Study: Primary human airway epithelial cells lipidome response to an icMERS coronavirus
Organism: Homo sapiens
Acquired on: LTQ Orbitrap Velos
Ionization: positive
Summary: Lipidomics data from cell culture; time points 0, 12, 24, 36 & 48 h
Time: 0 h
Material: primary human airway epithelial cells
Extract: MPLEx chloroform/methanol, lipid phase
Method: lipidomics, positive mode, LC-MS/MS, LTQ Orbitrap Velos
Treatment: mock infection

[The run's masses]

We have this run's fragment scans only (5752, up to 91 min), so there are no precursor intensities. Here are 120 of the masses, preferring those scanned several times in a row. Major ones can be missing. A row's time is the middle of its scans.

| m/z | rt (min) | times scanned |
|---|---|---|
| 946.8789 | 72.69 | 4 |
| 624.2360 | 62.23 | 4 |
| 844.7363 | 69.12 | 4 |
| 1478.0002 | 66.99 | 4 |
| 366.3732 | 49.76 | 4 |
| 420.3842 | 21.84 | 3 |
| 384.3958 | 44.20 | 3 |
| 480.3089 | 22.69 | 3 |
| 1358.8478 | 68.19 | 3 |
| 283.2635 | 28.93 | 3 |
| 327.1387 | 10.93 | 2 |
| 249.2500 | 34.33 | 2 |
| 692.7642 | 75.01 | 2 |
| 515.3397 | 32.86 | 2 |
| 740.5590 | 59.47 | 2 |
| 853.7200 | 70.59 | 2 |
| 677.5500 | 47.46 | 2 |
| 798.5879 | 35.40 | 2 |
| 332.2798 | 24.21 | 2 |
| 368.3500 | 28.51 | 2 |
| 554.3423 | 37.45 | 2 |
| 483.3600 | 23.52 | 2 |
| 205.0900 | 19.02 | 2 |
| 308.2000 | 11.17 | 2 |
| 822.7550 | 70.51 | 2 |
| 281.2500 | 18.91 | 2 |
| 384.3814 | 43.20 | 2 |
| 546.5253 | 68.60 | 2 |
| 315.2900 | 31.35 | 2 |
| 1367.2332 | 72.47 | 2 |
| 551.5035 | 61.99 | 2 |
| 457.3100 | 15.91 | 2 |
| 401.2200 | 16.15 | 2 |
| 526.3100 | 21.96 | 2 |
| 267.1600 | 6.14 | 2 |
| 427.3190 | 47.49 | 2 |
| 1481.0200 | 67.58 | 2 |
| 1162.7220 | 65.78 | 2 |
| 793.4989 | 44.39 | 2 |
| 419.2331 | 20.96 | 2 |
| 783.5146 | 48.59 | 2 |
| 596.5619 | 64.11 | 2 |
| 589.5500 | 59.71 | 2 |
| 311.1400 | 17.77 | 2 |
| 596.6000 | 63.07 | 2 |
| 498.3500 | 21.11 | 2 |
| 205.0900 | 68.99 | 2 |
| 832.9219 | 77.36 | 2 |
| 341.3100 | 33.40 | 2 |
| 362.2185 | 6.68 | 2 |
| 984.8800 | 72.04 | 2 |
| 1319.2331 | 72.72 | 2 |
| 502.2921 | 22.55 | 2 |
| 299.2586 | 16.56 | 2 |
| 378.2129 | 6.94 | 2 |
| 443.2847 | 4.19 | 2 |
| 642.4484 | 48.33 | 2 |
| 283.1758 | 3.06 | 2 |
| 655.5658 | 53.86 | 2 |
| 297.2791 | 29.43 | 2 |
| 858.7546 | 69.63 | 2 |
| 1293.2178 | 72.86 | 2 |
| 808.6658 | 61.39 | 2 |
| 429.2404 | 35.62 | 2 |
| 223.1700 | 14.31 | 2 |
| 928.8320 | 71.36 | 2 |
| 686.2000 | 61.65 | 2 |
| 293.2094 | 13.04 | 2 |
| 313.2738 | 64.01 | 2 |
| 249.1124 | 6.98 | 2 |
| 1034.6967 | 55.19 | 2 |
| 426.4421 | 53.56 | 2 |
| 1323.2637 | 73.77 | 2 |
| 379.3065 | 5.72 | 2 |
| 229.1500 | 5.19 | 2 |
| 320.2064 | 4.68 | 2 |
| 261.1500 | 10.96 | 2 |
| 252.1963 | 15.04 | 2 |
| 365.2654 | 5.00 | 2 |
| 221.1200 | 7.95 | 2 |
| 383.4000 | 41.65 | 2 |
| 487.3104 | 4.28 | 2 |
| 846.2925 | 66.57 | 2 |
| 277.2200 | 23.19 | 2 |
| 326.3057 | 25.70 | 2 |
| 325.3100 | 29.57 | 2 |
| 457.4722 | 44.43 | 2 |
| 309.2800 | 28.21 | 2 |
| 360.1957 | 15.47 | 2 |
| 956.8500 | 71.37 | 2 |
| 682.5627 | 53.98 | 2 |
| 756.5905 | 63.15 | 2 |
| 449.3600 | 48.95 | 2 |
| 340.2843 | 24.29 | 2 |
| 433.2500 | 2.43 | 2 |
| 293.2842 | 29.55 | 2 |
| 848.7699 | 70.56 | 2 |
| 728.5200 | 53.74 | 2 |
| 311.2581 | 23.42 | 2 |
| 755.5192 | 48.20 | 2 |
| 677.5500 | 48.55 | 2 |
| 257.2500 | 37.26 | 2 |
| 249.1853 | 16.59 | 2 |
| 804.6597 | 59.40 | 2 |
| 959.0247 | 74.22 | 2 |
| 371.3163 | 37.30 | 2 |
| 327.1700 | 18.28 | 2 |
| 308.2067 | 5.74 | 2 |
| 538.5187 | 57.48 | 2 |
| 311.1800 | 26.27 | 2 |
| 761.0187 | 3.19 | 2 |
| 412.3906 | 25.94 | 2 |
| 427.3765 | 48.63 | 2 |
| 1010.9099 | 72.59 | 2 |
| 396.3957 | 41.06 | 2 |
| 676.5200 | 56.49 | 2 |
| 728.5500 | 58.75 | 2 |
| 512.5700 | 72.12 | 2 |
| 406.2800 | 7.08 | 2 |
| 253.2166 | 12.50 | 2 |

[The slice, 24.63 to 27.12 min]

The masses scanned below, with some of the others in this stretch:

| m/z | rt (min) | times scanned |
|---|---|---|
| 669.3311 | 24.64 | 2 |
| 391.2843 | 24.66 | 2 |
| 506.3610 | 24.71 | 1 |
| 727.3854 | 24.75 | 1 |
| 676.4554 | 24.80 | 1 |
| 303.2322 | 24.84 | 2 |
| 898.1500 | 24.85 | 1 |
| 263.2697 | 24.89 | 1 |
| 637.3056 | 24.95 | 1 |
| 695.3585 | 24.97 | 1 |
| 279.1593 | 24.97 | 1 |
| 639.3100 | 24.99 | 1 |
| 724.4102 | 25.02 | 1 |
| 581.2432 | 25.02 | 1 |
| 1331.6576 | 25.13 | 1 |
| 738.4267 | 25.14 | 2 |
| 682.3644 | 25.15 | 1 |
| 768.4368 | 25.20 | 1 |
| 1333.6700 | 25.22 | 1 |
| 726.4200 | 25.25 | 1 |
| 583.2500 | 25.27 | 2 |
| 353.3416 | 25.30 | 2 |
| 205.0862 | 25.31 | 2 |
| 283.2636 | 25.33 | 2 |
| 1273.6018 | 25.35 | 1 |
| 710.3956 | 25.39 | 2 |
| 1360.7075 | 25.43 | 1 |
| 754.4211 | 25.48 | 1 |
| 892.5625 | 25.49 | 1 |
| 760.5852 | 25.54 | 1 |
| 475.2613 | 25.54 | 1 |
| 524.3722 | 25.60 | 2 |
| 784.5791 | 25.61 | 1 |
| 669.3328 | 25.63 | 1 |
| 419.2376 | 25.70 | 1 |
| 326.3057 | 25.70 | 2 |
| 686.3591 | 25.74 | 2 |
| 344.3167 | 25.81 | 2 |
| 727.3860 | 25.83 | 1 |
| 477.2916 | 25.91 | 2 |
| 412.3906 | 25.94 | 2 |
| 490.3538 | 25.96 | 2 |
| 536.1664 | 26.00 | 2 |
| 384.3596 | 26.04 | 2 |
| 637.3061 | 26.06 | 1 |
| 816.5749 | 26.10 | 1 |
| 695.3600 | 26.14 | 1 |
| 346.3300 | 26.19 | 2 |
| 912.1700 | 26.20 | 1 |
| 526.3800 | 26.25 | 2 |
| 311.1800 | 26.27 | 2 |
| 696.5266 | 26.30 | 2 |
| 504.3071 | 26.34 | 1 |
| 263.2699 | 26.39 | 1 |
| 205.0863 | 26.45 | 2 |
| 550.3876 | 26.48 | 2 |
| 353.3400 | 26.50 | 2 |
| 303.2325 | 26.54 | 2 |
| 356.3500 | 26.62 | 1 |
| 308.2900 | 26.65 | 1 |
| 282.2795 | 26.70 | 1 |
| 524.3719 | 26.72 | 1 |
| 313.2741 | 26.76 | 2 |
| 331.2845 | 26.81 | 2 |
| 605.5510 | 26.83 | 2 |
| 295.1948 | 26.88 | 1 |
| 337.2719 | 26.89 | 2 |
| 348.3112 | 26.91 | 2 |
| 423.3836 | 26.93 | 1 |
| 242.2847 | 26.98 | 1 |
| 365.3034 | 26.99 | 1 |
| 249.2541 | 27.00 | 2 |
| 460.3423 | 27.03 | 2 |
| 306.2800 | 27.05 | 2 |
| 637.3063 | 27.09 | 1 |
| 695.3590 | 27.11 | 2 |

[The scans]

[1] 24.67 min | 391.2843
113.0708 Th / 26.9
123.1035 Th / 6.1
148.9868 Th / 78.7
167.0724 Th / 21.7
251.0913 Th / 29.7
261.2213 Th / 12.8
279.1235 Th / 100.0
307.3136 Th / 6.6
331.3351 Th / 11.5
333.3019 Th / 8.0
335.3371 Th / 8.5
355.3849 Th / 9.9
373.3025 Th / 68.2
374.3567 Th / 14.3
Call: Composition C24H39O4+; not identified further. This scan alone may not settle the call. Much of the strong signal is not assigned to this ion.

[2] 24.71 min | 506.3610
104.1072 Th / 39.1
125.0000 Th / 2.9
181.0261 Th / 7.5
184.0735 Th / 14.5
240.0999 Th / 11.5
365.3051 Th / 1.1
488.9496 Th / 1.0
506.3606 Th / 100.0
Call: Lipid LPC O-18:2 (C26H52NO6P, [M+H]+); chains and positions are not fixed. Confidence 0.93.
Assigned peaks:
- 104.1072 C5H14NO+
- 125.0000 C2H6O4P+
- 181.0261 C5H10O5P+
- 184.0735 C5H15NO4P+
- 240.0999 C8H19NO5P+
- 506.3606 precursor

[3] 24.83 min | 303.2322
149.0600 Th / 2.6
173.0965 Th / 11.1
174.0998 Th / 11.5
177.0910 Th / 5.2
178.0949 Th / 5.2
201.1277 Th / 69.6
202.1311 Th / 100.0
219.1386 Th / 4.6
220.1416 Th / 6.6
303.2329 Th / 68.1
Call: Tentative composition C20H31O2+.

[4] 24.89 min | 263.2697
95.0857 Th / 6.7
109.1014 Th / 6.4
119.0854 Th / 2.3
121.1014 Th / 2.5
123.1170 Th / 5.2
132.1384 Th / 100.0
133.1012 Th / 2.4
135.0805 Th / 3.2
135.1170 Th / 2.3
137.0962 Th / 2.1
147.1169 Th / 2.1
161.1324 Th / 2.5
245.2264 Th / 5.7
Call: Tentative composition C14H35N2O2+. Confidence 0.74.
Assigned peaks:
- 95.0857 C7H11+
- 109.1014 C8H13+
- 123.1170 C9H15+
- 132.1384 C7H18NO+

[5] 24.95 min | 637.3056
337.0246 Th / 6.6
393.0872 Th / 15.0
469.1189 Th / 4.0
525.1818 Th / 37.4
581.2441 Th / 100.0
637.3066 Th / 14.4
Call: Mass differences fit C4H8 to 581.2441. Tentative formulas, best first: C27H50NaO15+, score 0.39. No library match.

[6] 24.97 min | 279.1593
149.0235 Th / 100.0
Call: Ion C16H23O4+, likely [M+H]+ of C16H22O4; structure open. Confidence 0.99. Class: Benzene and substituted derivatives.
Assigned peaks:
- 149.0235 C8H5O3+

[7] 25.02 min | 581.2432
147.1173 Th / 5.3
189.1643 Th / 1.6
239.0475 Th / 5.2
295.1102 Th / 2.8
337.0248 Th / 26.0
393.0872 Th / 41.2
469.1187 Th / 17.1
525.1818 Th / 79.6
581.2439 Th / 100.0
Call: Mass differences fit C4H8 to 525.1818. Low-mass fragments fit 147.1173 C11H15+. No formula scored well. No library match.

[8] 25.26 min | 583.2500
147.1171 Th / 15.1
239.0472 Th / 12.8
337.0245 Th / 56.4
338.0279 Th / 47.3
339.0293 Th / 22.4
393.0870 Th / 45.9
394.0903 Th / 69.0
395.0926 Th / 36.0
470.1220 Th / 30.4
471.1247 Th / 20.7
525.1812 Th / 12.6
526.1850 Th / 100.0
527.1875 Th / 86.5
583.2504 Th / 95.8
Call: Mass differences fit C4H8 to 527.1875. Low-mass fragments fit 147.1171 C11H15+. No formula scored well. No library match.

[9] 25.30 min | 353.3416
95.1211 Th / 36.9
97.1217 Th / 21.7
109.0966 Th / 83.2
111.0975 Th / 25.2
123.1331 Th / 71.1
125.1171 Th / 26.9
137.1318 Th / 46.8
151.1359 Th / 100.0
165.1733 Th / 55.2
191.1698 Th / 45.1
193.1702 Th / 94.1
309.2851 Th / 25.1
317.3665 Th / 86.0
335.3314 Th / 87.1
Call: Tentative composition C23H45O2+. Much of the strong signal is not assigned to this ion.

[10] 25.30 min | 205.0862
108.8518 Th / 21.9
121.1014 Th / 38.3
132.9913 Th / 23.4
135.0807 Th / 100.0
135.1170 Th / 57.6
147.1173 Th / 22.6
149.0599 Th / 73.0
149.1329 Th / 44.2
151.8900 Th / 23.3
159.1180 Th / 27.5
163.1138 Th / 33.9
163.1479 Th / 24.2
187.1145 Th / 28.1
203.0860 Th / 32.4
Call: Tentative composition C12H13O3+.

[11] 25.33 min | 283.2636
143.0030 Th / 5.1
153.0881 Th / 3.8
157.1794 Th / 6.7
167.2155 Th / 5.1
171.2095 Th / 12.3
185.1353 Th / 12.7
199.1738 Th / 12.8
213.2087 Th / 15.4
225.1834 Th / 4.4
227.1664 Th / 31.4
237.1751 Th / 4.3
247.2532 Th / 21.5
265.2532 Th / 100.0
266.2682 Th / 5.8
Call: A weak lead: FA 18:1, C18H34O2, [M+H]+.

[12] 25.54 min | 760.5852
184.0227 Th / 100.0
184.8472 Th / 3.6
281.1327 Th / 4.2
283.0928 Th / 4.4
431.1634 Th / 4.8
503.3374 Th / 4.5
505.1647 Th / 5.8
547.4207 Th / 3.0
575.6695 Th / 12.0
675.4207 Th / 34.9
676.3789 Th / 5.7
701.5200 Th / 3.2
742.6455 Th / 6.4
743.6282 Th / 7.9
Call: Composition C42H83NO8P+; not identified further.

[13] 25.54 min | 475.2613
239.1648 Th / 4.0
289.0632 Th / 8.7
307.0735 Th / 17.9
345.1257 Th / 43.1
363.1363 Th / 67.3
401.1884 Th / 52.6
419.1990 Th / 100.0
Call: Mass differences fit C4H8 to 419.1990. Tentative formulas, best first: C27H40O5P+, score 0.54; C26H39N2O4S+, score 0.12. The first would be C27H39O5P as [M+H]+. Assuming C27H40O5P+: assigned product ions: 419.1990 C23H32O5P+, 401.1884 C23H30O4P+, 363.1363 C19H24O5P+, 345.1257 C19H22O4P+, 307.0735 C15H16O5P+, 289.0632 C15H14O4P+. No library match.

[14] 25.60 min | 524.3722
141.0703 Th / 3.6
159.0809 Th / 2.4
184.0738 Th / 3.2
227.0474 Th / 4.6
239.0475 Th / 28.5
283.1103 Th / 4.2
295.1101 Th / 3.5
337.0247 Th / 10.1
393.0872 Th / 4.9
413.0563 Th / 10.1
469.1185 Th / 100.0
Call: Composition C26H55NO7P+; not identified further. Much of the strong signal is not assigned to this ion.

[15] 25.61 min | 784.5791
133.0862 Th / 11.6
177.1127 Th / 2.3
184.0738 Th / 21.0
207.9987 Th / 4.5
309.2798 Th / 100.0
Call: Ion C40H82NO13+, likely [M+NH4]+ of C40H78O13; structure open. Confidence 0.83.
Ranked candidates for C40H78O13 [M+NH4]+:
- 18% CCCCCCCCC=CCCCCCCCC(=O)OCCOCCOCCOCCOCCOCCOCCOCCOCCOCCOCCO (in silico)
- 82% other
Assigned peaks:
- 133.0862 C6H13O3+
- 309.2798 C20H37O2+

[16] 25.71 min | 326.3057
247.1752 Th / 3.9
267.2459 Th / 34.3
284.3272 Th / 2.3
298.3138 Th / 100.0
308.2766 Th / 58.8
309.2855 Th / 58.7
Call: Tentative composition C20H40NO2+. Much of the strong signal is not assigned to this ion.

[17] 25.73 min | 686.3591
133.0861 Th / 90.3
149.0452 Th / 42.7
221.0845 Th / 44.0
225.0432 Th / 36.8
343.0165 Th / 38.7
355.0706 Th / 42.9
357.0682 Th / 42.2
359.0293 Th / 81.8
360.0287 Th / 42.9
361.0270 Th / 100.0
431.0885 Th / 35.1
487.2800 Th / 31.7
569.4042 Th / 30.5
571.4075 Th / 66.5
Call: No formula scored well. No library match.

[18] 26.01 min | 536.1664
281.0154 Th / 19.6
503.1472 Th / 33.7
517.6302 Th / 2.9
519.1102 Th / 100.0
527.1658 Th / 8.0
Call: Reads as siloxane background ion. This scan alone may not settle the call. Confidence 0.93.

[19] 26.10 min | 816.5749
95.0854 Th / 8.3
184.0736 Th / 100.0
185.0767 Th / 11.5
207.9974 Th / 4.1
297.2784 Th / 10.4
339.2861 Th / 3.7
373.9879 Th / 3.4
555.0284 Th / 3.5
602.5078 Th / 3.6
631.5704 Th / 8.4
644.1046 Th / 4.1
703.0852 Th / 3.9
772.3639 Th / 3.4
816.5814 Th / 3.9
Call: Ion C44H83NO10P+, likely [M+H]+ of C44H82NO10P; structure open. Confidence 0.94. Class: Glycerophospholipids.
Assigned peaks:
- 95.0854 C7H11+
- 184.0736 C5H15NO4P+
- 297.2784 C19H37O2+
- 631.5704 C41H75O4+
- 816.5814 precursor

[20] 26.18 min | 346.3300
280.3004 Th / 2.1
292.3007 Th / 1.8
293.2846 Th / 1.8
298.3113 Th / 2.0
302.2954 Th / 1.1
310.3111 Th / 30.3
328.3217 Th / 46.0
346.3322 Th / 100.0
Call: Ion C20H44NO3+, likely [M+H]+ of C20H43NO3; structure open. Confidence 0.97.
Assigned peaks:
- 280.3004 C19H38N+
- 292.3007 C20H38N+ (loss of 3 H2O)
- 298.3113 C19H40NO+ (loss of CH4O2)
- 310.3111 C20H40NO+ (loss of 2 H2O)
- 328.3217 C20H42NO2+ (loss of H2O)
- 346.3322 precursor

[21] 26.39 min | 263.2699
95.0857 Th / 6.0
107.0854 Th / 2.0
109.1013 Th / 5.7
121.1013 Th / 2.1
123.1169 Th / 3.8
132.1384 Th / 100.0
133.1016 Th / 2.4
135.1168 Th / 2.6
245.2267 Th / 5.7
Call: Tentative composition C14H35N2O2+. Confidence 0.74.
Assigned peaks:
- 95.0857 C7H11+
- 109.1013 C8H13+
- 132.1384 C7H18NO+

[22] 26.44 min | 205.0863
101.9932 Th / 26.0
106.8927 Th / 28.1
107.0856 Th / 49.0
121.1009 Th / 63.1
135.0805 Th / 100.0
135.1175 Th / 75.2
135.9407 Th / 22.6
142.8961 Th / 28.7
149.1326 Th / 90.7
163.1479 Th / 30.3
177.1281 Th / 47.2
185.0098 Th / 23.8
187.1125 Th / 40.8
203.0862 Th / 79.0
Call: Tentative composition C12H13O3+. The call may need more than this one scan.

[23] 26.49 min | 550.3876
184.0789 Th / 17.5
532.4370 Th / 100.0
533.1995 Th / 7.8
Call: Composition C28H57NO7P+; not identified further. Much of the strong signal is not assigned to this ion.

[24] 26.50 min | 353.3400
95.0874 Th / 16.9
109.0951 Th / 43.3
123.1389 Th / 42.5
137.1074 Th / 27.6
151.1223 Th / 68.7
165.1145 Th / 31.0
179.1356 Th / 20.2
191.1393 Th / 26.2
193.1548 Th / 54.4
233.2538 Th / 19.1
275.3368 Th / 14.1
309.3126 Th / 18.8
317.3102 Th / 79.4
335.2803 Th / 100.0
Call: Composition C23H45O2+; not identified further. This scan alone may not settle the call. Much of the strong signal is not assigned to this ion.

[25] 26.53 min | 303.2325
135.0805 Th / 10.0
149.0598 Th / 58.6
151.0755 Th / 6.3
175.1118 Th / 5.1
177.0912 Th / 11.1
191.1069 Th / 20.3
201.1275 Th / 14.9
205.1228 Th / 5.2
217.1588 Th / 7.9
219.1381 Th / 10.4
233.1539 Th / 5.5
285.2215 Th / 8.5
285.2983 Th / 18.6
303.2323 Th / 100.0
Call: Composition C20H31O2+; not identified further. Confidence 0.99.
Assigned peaks:
- 135.0805 C9H11O+
- 149.0598 C9H9O2+
- 151.0755 C9H11O2+
- 175.1118 C12H15O+
- 177.0912 C11H13O2+
- 191.1069 C12H15O2+
- 201.1275 C14H17O+
- 205.1228 C13H17O2+ (loss of C7H14)
- 217.1588 C15H21O+ (loss of C5H10O)
- 219.1381 C14H19O2+ (loss of C6H12)
- 233.1539 C15H21O2+ (loss of C5H10)
- 285.2215 C20H29O+ (loss of H2O)
- 303.2323 precursor

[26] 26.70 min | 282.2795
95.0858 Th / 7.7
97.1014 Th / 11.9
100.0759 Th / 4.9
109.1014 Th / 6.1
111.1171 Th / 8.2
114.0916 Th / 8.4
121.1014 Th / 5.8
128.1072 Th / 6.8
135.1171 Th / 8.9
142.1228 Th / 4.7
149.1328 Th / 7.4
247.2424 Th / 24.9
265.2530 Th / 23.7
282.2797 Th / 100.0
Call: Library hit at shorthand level: FA 18:1 amide | C18H35NO | [M+H]+. Double-bond position and branching are not determined.
Assigned peaks:
- 95.0858 C7H11+
- 97.1014 C7H13+
- 100.0759 C5H10NO+
- 109.1014 C8H13+
- 111.1171 C8H15+
- 114.0916 C6H12NO+
- 121.1014 C9H13+
- 128.1072 C7H14NO+
- 135.1171 C10H15+
- 142.1228 C8H16NO+
- 149.1328 C11H17+
- 247.2424 C18H31+ (loss of H2O + NH3)
- 265.2530 C18H33O+ (loss of NH3)
- 282.2797 precursor

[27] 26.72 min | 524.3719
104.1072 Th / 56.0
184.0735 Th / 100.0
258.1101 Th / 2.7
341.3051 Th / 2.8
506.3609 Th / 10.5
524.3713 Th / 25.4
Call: Lipid: LPC 18:0 (C26H54NO7P, [M+H]+). The spectrum gives chain length, not branching or attachment site.
Assigned peaks:
- 104.1072 C5H14NO+
- 184.0735 C5H15NO4P+
- 506.3609 C26H53NO6P+ (loss of H2O)
- 524.3713 precursor

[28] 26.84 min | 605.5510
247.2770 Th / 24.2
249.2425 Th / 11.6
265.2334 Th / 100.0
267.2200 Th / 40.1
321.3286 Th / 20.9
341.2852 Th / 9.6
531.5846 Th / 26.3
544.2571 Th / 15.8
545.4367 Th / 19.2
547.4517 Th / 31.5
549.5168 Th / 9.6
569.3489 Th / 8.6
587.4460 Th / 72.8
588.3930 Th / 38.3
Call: Tentative composition C39H73O4+. This scan alone may not settle the call.

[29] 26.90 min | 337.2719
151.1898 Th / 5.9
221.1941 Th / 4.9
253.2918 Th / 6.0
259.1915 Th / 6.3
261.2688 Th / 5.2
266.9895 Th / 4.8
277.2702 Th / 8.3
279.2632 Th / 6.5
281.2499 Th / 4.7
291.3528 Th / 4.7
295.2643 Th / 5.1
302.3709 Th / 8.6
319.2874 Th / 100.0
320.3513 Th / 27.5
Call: Composition C21H37O3+; not identified further. This scan alone may not settle the call.

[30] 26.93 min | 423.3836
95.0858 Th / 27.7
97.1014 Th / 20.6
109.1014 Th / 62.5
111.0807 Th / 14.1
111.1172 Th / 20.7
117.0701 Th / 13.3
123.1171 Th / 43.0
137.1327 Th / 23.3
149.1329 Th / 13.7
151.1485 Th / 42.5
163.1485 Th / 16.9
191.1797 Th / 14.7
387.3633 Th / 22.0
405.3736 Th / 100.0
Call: Composition C27H51O3+; not identified further. Confidence 0.93.
Assigned peaks:
- 95.0858 C7H11+
- 97.1014 C7H13+
- 109.1014 C8H13+
- 111.0807 C7H11O+
- 111.1172 C8H15+
- 117.0701 C9H9+
- 123.1171 C9H15+
- 137.1327 C10H17+
- 149.1329 C11H17+
- 151.1485 C11H19+
- 163.1485 C12H19+
- 191.1797 C14H23+
- 387.3633 C27H47O+ (loss of 2 H2O)
- 405.3736 C27H49O2+ (loss of H2O)

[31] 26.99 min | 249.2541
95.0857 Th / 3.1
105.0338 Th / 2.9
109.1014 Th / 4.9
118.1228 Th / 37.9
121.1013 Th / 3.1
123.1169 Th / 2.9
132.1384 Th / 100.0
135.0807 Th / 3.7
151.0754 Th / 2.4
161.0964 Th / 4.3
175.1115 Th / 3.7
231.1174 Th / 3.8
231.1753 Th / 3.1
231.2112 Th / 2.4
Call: Low-mass fragments fit 132.1384 C7H18NO+, 118.1228 C6H16NO+. No formula scored well. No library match.

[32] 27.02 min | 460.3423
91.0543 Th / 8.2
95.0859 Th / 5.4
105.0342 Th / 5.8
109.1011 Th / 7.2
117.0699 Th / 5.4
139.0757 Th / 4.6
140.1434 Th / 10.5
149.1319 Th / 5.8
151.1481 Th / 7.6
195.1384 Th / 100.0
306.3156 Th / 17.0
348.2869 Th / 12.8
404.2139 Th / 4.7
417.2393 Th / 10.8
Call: Tentative composition C28H46NO4+. Confidence 0.69.
Assigned peaks:
- 91.0543 C7H7+
- 95.0859 C7H11+
- 105.0342 C7H5O+
- 109.1011 C8H13+
- 117.0699 C9H9+
- 139.0757 C8H11O2+
- 140.1434 C9H18N+
- 149.1319 C11H17+
- 151.1481 C11H19+
- 195.1384 C12H19O2+
- 306.3156 C21H40N+

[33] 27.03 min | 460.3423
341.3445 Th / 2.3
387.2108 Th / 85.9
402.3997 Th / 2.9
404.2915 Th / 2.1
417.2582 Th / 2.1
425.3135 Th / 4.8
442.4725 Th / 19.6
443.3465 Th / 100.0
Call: Tentative composition C28H46NO4+. This scan alone may not settle the call. Much of the strong signal is not assigned to this ion.

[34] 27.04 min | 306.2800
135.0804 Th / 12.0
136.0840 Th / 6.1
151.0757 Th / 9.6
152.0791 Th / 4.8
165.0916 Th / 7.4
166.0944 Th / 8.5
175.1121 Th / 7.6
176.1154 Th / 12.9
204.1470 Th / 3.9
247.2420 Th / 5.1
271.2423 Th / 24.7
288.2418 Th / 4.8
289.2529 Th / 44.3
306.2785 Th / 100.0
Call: Composition C20H36NO+; not identified further. Confidence 0.96.
Assigned peaks:
- 135.0804 C9H11O+
- 247.2420 C18H31+ (loss of C2H5NO)
- 271.2423 C20H31+ (loss of H2O + NH3)
- 289.2529 C20H33O+ (loss of NH3)
- 306.2785 precursor

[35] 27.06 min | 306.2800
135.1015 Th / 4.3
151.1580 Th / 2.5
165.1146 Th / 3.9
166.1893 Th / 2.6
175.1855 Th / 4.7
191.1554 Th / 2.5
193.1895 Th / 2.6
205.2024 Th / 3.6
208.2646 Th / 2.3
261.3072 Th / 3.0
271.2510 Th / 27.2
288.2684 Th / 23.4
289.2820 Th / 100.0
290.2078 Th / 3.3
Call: Tentative composition C20H36NO+. Much of the strong signal is not assigned to this ion.

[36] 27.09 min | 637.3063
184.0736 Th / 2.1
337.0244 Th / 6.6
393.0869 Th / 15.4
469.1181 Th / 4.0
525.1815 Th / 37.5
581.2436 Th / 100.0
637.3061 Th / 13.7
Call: Mass differences fit C4H8 to 581.2436. Tentative formulas, best first: C29H49O15+, score 0.86. The first would be C29H48O15 as [M+H]+. Assuming C29H49O15+: peaks explained: 581.2436 C25H41O15+, 525.1815 C21H33O15+, 393.0869 C11H21O15+. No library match.

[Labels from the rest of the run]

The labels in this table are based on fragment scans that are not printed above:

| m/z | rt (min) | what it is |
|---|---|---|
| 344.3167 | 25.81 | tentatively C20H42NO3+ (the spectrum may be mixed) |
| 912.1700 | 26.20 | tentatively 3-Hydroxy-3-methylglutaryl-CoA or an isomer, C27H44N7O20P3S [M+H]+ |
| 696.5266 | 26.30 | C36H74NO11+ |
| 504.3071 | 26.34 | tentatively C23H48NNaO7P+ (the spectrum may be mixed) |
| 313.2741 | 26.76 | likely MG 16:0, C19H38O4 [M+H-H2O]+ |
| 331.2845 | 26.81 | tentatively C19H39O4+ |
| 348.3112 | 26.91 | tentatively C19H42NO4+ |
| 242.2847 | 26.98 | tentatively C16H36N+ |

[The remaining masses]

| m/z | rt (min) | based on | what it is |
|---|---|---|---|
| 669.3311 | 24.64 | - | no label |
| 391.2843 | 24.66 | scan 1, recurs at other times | probably C24H39O4+ (the spectrum may be mixed) (perhaps background, or a peak's tail) |
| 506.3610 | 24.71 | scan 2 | LPC O-18:2, C26H52NO6P [M+H]+ |
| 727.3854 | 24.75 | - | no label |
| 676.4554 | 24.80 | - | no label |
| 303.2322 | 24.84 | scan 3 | tentatively C20H31O2+ |
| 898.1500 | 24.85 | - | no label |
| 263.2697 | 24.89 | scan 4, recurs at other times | tentatively C14H35N2O2+ (perhaps background, or a peak's tail) |
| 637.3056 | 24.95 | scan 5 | no label |
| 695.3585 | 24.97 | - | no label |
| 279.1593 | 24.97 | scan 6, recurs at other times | probably C16H22O4 [M+H]+ (perhaps background, or a peak's tail) |
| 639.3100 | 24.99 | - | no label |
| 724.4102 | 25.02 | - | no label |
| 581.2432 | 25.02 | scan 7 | no label |
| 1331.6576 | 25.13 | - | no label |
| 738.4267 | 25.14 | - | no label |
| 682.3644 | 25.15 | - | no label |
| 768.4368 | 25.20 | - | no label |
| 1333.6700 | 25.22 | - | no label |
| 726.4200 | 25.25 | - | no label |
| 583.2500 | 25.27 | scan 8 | no label |
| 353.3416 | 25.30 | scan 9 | tentatively C23H45O2+ (the spectrum may be mixed) |
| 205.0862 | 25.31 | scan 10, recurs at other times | tentatively C12H13O3+ (perhaps background, or a peak's tail) |
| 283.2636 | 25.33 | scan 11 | tentatively FA 18:1, C18H34O2 [M+H]+ |
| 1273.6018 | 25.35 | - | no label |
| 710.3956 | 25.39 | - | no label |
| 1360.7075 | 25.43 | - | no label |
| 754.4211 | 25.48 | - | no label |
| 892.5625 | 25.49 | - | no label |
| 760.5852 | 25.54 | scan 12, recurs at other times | probably C42H83NO8P+ (perhaps background, or a peak's tail) |
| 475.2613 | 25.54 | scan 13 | no label |
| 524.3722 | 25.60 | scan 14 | probably C26H55NO7P+ (the spectrum may be mixed) |
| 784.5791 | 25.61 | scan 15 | probably C40H78O13 [M+NH4]+ |
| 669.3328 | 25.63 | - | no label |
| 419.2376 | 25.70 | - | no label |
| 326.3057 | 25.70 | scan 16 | tentatively C20H40NO2+ (the spectrum may be mixed) |
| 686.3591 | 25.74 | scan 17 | no label |
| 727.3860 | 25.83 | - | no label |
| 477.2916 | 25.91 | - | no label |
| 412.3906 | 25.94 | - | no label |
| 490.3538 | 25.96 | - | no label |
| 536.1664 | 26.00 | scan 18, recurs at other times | probably a siloxane background ion (perhaps background, or a peak's tail) |
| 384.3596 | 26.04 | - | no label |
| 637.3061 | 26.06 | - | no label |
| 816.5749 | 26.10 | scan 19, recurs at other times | probably C44H82NO10P [M+H]+ (perhaps background, or a peak's tail) |
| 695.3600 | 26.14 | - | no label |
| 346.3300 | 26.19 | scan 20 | probably C20H43NO3 [M+H]+ |
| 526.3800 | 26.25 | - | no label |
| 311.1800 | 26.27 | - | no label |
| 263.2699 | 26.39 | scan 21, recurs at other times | tentatively C14H35N2O2+ (perhaps background, or a peak's tail) |
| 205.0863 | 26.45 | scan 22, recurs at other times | tentatively C12H13O3+ (perhaps background, or a peak's tail) |
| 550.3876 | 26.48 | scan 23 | probably C28H57NO7P+ (the spectrum may be mixed) |
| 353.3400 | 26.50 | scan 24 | probably C23H45O2+ (the spectrum may be mixed) |
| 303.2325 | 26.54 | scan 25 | C20H31O2+ |
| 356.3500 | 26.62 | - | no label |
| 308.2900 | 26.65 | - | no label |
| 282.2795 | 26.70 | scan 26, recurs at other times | putatively FA 18:1 amide, C18H35NO [M+H]+, usually a lab contaminant (perhaps background, or a peak's tail) |
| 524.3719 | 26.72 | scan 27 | LPC 18:0, C26H54NO7P [M+H]+ |
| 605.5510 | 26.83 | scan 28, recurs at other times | tentatively C39H73O4+ (perhaps background, or a peak's tail) |
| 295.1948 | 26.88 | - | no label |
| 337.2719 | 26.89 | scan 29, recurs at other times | probably C21H37O3+ (perhaps background, or a peak's tail) |
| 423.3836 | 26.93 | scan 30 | C27H51O3+ |
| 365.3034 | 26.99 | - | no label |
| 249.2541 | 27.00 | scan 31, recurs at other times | no label (perhaps background, or a peak's tail) |
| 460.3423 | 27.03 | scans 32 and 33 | tentatively C28H46NO4+ |
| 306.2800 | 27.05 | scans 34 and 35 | C20H36NO+ |
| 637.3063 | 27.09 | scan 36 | no label |
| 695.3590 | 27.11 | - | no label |